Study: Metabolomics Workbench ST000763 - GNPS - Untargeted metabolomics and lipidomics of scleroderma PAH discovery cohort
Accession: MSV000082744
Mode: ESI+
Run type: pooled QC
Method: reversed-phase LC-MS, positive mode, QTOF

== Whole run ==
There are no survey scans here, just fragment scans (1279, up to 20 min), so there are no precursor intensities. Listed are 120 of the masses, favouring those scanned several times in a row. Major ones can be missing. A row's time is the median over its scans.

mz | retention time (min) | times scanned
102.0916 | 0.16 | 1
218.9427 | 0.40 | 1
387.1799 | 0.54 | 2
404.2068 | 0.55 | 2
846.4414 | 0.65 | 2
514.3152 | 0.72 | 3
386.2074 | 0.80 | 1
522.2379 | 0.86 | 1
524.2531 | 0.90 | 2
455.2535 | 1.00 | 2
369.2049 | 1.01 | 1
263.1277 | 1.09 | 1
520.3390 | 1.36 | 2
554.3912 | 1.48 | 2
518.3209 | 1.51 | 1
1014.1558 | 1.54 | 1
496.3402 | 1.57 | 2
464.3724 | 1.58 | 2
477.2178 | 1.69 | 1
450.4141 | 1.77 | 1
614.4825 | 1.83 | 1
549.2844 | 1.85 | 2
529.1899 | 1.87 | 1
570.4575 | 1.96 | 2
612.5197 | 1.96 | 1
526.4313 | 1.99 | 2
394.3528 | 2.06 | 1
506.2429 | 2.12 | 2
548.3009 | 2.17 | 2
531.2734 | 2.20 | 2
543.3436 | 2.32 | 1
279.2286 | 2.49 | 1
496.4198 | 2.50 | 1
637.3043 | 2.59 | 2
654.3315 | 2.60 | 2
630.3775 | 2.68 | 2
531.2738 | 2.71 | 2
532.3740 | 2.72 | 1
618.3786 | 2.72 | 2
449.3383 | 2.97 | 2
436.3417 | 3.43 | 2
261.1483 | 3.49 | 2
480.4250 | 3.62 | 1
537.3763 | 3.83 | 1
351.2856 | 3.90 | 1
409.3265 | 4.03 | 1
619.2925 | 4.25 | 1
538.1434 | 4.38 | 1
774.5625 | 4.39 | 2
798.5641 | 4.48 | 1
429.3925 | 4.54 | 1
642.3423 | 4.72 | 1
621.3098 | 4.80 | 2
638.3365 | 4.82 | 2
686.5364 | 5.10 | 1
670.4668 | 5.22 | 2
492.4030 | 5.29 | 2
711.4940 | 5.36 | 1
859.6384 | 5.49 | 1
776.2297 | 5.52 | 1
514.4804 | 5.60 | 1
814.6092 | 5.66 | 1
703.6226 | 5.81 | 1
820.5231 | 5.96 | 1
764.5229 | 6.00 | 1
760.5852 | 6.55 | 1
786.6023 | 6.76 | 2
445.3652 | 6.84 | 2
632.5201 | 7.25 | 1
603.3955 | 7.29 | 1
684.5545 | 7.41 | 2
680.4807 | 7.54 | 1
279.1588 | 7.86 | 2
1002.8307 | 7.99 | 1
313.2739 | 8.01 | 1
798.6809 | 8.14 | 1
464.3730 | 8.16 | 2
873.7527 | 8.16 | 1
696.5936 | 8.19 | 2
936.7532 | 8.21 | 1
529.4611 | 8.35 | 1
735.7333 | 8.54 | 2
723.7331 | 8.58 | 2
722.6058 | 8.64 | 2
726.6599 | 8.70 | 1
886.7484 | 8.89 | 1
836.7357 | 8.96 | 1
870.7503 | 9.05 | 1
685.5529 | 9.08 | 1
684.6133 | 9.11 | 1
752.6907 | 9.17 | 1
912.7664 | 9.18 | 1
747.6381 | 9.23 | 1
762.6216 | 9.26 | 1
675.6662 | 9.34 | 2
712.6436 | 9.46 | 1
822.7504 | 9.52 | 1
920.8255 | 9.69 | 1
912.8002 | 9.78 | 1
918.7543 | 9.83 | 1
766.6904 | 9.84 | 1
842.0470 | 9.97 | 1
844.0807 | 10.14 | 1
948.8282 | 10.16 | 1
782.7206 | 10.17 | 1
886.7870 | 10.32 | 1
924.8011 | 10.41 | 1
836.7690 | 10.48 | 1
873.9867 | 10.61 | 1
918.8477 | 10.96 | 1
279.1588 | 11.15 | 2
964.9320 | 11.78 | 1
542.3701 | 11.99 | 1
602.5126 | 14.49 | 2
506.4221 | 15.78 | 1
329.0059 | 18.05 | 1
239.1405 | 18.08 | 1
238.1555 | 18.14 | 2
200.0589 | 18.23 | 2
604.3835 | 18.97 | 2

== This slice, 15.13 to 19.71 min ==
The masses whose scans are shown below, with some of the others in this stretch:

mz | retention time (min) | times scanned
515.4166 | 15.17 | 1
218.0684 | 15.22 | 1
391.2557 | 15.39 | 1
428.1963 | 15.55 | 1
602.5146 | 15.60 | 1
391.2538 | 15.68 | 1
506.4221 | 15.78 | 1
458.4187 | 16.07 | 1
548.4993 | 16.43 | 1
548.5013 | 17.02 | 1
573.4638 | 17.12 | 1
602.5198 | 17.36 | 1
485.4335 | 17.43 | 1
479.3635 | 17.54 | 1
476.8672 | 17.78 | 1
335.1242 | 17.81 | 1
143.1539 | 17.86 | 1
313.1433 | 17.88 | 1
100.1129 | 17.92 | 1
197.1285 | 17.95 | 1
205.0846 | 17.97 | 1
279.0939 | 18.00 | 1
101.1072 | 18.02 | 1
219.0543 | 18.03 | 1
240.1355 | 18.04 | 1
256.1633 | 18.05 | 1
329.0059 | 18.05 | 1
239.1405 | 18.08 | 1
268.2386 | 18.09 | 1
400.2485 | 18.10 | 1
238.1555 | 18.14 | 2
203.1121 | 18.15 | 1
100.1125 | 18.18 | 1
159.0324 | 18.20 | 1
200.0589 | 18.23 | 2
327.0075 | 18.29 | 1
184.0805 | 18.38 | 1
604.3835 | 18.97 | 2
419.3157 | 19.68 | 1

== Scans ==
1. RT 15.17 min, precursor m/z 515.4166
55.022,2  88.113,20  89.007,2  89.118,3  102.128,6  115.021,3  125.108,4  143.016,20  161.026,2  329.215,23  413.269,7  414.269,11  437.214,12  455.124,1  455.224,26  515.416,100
Low-mass fragments fit 125.108 C7H13N2+, 102.128 C6H16N+.

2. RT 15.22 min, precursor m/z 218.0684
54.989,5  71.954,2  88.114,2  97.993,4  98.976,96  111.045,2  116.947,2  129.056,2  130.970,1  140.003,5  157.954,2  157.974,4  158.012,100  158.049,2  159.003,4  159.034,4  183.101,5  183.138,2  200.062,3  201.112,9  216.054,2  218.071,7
Probably not a sample metabolite as such: calcium adduct ion, CaC5H17NO4Na+.

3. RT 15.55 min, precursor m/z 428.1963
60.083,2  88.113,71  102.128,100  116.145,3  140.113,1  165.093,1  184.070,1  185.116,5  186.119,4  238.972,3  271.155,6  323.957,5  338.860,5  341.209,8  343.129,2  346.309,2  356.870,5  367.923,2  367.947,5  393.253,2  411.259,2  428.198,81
Low-mass fragments fit 102.128 C6H16N+, 88.113 C5H14N+.

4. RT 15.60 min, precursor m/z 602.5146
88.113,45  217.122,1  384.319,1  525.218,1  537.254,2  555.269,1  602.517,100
Ranked ion formulas (unconfirmed): C38H68NO4+ 0.59. Low-mass fragments fit 88.113 C5H14N+.

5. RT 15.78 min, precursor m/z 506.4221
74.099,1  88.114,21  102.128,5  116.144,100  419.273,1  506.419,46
Ranked ion formulas (unconfirmed): C31H56NO4+ 0.17. Low-mass fragments fit 116.144 C7H18N+.

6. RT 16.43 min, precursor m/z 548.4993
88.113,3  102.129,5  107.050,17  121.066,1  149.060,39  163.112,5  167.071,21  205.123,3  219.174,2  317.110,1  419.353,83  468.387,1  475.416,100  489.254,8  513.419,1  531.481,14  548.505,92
[M+NH4]+ of C35H62O3; probably Irganox 1076, CCCCCCCCCCCCCCCCCCOC(=O)CCc1cc(C(C)(C)C)c(O)c(C(C)(C)C)c1 or a near isomer. Class: Fatty Acyls.
Possible structures for C35H62O3 [M+NH4]+ (probability):
  Irganox 1076, CCCCCCCCCCCCCCCCCCOC(=O)CCc1cc(C(C)(C)C)c(O)c(C(C)(C)C)c1 0.43
  octadecyl 3-(2,3-ditert-butyl-4-hydroxyphenyl)propanoate, CCCCCCCCCCCCCCCCCCOC(=O)CCc1ccc(O)c(C(C)(C)C)c1C(C)(C)C 0.03
  something else 0.54

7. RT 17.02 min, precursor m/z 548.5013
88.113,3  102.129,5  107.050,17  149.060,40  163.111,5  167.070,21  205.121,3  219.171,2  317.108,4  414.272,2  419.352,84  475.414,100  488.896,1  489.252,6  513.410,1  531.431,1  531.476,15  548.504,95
[M+NH4]+ of C35H62O3; probably Irganox 1076, CCCCCCCCCCCCCCCCCCOC(=O)CCc1cc(C(C)(C)C)c(O)c(C(C)(C)C)c1 or a near isomer. Class: Fatty Acyls.
Possible structures for C35H62O3 [M+NH4]+ (probability):
  Irganox 1076, CCCCCCCCCCCCCCCCCCOC(=O)CCc1cc(C(C)(C)C)c(O)c(C(C)(C)C)c1 0.43
  octadecyl 3-(2,3-ditert-butyl-4-hydroxyphenyl)propanoate, CCCCCCCCCCCCCCCCCCOC(=O)CCc1ccc(O)c(C(C)(C)C)c1C(C)(C)C 0.03
  something else 0.54

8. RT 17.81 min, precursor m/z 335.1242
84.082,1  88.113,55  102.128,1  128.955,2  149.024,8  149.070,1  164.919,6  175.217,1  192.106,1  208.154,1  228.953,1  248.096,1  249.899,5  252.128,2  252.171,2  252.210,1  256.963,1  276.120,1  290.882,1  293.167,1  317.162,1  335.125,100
Best ion formula, uncertain: C19H20NaO4+. Another ion of the same compound would help confirm this.

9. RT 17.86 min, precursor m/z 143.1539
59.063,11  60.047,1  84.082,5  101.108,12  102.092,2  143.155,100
Likely formula C8H18N2 ([M+H]+, ion C8H19N2+).

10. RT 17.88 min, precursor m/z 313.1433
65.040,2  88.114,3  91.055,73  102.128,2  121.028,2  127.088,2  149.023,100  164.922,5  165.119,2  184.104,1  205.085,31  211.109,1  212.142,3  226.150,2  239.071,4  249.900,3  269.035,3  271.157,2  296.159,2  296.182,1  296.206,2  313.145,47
[M+H]+ of C19H20O4; probably Benzyl butyl phthalate, CCCCOC(=O)c1ccccc1C(=O)OCc1ccccc1 or a near isomer. Class: Benzene and substituted derivatives. A better scan would help confirm this.

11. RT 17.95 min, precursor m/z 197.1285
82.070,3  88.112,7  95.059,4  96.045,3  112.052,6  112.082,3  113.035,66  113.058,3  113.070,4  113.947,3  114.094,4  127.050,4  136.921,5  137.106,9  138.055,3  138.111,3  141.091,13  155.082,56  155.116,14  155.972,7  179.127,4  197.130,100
Likely formula C10H16N2O2 ([M+H]+, ion C10H17N2O2+). A better scan would help confirm this.

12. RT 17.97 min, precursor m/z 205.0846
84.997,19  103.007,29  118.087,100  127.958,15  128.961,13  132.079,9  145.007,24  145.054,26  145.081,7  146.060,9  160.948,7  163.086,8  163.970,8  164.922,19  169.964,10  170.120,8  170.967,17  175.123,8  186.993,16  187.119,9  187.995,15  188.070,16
Best ion formula, uncertain: C12H13O3+. This spectrum alone may not be enough to confirm it. Some main peaks are unassigned, so the spectrum may be mixed.

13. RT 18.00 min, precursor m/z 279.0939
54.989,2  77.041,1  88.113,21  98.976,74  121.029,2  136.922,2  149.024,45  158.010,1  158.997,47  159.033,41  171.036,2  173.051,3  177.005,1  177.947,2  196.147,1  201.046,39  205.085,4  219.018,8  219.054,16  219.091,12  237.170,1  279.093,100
Composition C18H16OP+; not identified further. Some main peaks are unassigned, so the spectrum may be mixed.

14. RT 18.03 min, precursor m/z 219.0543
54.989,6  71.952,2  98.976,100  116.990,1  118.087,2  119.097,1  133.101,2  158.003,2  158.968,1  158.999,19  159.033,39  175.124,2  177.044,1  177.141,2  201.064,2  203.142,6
Likely metal adduct ion.

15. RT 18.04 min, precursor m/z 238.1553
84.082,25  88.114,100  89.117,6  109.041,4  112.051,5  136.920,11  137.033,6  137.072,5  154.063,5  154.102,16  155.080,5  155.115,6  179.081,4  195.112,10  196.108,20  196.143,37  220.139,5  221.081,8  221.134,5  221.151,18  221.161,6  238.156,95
Best ion formula, uncertain: C12H20N3O2+. Another ion of the same compound would help confirm this.

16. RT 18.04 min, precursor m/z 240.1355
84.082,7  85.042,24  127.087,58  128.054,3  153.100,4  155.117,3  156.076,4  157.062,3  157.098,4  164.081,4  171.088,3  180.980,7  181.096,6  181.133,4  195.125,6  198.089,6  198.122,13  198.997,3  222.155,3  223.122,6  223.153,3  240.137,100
Mass differences fit C3H6 to 198.089. Low-mass fragments fit 84.082 C5H10N+.

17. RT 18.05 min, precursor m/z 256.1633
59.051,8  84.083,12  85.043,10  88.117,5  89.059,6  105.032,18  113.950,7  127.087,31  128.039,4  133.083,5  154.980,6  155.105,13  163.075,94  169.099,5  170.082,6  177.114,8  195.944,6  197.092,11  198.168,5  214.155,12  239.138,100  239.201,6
Mass differences fit NH3 to 239.138. Low-mass fragments fit 89.059 C4H9O2+.

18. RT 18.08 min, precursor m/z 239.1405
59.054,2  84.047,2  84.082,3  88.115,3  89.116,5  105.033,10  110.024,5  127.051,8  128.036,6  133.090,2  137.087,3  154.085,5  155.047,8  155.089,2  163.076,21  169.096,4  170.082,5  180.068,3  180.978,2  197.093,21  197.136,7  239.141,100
Mass differences fit C3H9N to 180.068. Low-mass fragments fit 170.082 C8H12NO3+, 110.024 C5H4NO2+.

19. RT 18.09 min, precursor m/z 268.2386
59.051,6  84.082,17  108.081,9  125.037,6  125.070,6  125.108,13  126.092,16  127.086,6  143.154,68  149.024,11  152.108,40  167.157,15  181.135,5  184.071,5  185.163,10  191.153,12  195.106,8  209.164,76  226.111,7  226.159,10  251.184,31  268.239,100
Best ion formula, uncertain: C15H30N3O+. Another ion of the same compound would help confirm this.

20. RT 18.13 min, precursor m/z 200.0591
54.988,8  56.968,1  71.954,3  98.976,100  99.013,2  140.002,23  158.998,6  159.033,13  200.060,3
Probably not a sample metabolite as such: calcium adduct ion, CaC7H14NO3+.

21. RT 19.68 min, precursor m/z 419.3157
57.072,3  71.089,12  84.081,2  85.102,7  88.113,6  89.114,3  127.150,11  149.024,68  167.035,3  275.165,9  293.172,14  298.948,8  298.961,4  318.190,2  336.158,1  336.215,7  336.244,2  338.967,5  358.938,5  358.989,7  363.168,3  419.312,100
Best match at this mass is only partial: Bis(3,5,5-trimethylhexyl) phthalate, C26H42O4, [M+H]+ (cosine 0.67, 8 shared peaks). Ranked ion formulas (unconfirmed): C26H43O4+ 0.20. Low-mass fragments fit 88.113 C5H14N+, 85.102 C6H13+.

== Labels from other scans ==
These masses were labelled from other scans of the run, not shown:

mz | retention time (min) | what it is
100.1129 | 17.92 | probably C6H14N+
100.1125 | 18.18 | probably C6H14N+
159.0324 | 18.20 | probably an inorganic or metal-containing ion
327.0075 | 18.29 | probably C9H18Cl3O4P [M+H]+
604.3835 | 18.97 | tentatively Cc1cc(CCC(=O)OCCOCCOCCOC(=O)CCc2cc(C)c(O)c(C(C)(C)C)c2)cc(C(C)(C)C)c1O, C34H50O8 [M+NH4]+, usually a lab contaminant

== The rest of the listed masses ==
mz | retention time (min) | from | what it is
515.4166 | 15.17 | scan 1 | no label
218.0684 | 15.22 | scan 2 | probably a calcium adduct ion
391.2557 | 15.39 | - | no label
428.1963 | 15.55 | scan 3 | no label
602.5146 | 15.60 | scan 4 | no label
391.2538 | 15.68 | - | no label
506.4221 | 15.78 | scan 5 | no label
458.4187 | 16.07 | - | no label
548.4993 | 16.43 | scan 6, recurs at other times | likely Irganox 1076 or an isomer, C35H62O3 [M+NH4]+, usually a lab contaminant (perhaps background, or a peak's tail)
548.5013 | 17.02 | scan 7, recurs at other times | likely Irganox 1076 or an isomer, C35H62O3 [M+NH4]+, usually a lab contaminant (perhaps background, or a peak's tail)
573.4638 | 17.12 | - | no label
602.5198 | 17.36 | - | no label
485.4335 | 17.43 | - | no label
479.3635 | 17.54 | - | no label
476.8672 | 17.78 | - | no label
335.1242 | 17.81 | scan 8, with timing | probably [M+Na]+ of the molecule that gives 313.1433 (likely Benzyl butyl phthalate or an isomer), usually a lab contaminant
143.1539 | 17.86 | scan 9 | probably C8H18N2 [M+H]+
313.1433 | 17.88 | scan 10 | likely Benzyl butyl phthalate or an isomer, C19H20O4 [M+H]+, usually a lab contaminant
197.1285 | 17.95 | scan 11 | probably C10H16N2O2 [M+H]+
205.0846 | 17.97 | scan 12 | tentatively C12H13O3+ (the spectrum may be mixed)
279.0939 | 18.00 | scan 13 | probably C18H16OP+ (the spectrum may be mixed)
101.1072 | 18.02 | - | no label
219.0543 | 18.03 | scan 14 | probably a metal adduct ion
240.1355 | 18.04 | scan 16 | no label
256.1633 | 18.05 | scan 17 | no label
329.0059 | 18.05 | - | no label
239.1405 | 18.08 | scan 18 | no label
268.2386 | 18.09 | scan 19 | tentatively C15H30N3O+
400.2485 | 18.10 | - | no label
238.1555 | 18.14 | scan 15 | tentatively C12H20N3O2+
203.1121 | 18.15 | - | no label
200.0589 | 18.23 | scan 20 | probably a calcium adduct ion
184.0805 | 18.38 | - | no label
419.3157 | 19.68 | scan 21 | no label

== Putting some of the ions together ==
- At 17.88 min, 2 masses probably come from one molecule, likely Benzyl butyl phthalate or an isomer (C19H20O4), usually a lab contaminant: 313.1433 [M+H]+ and 335.1242 [M+Na]+.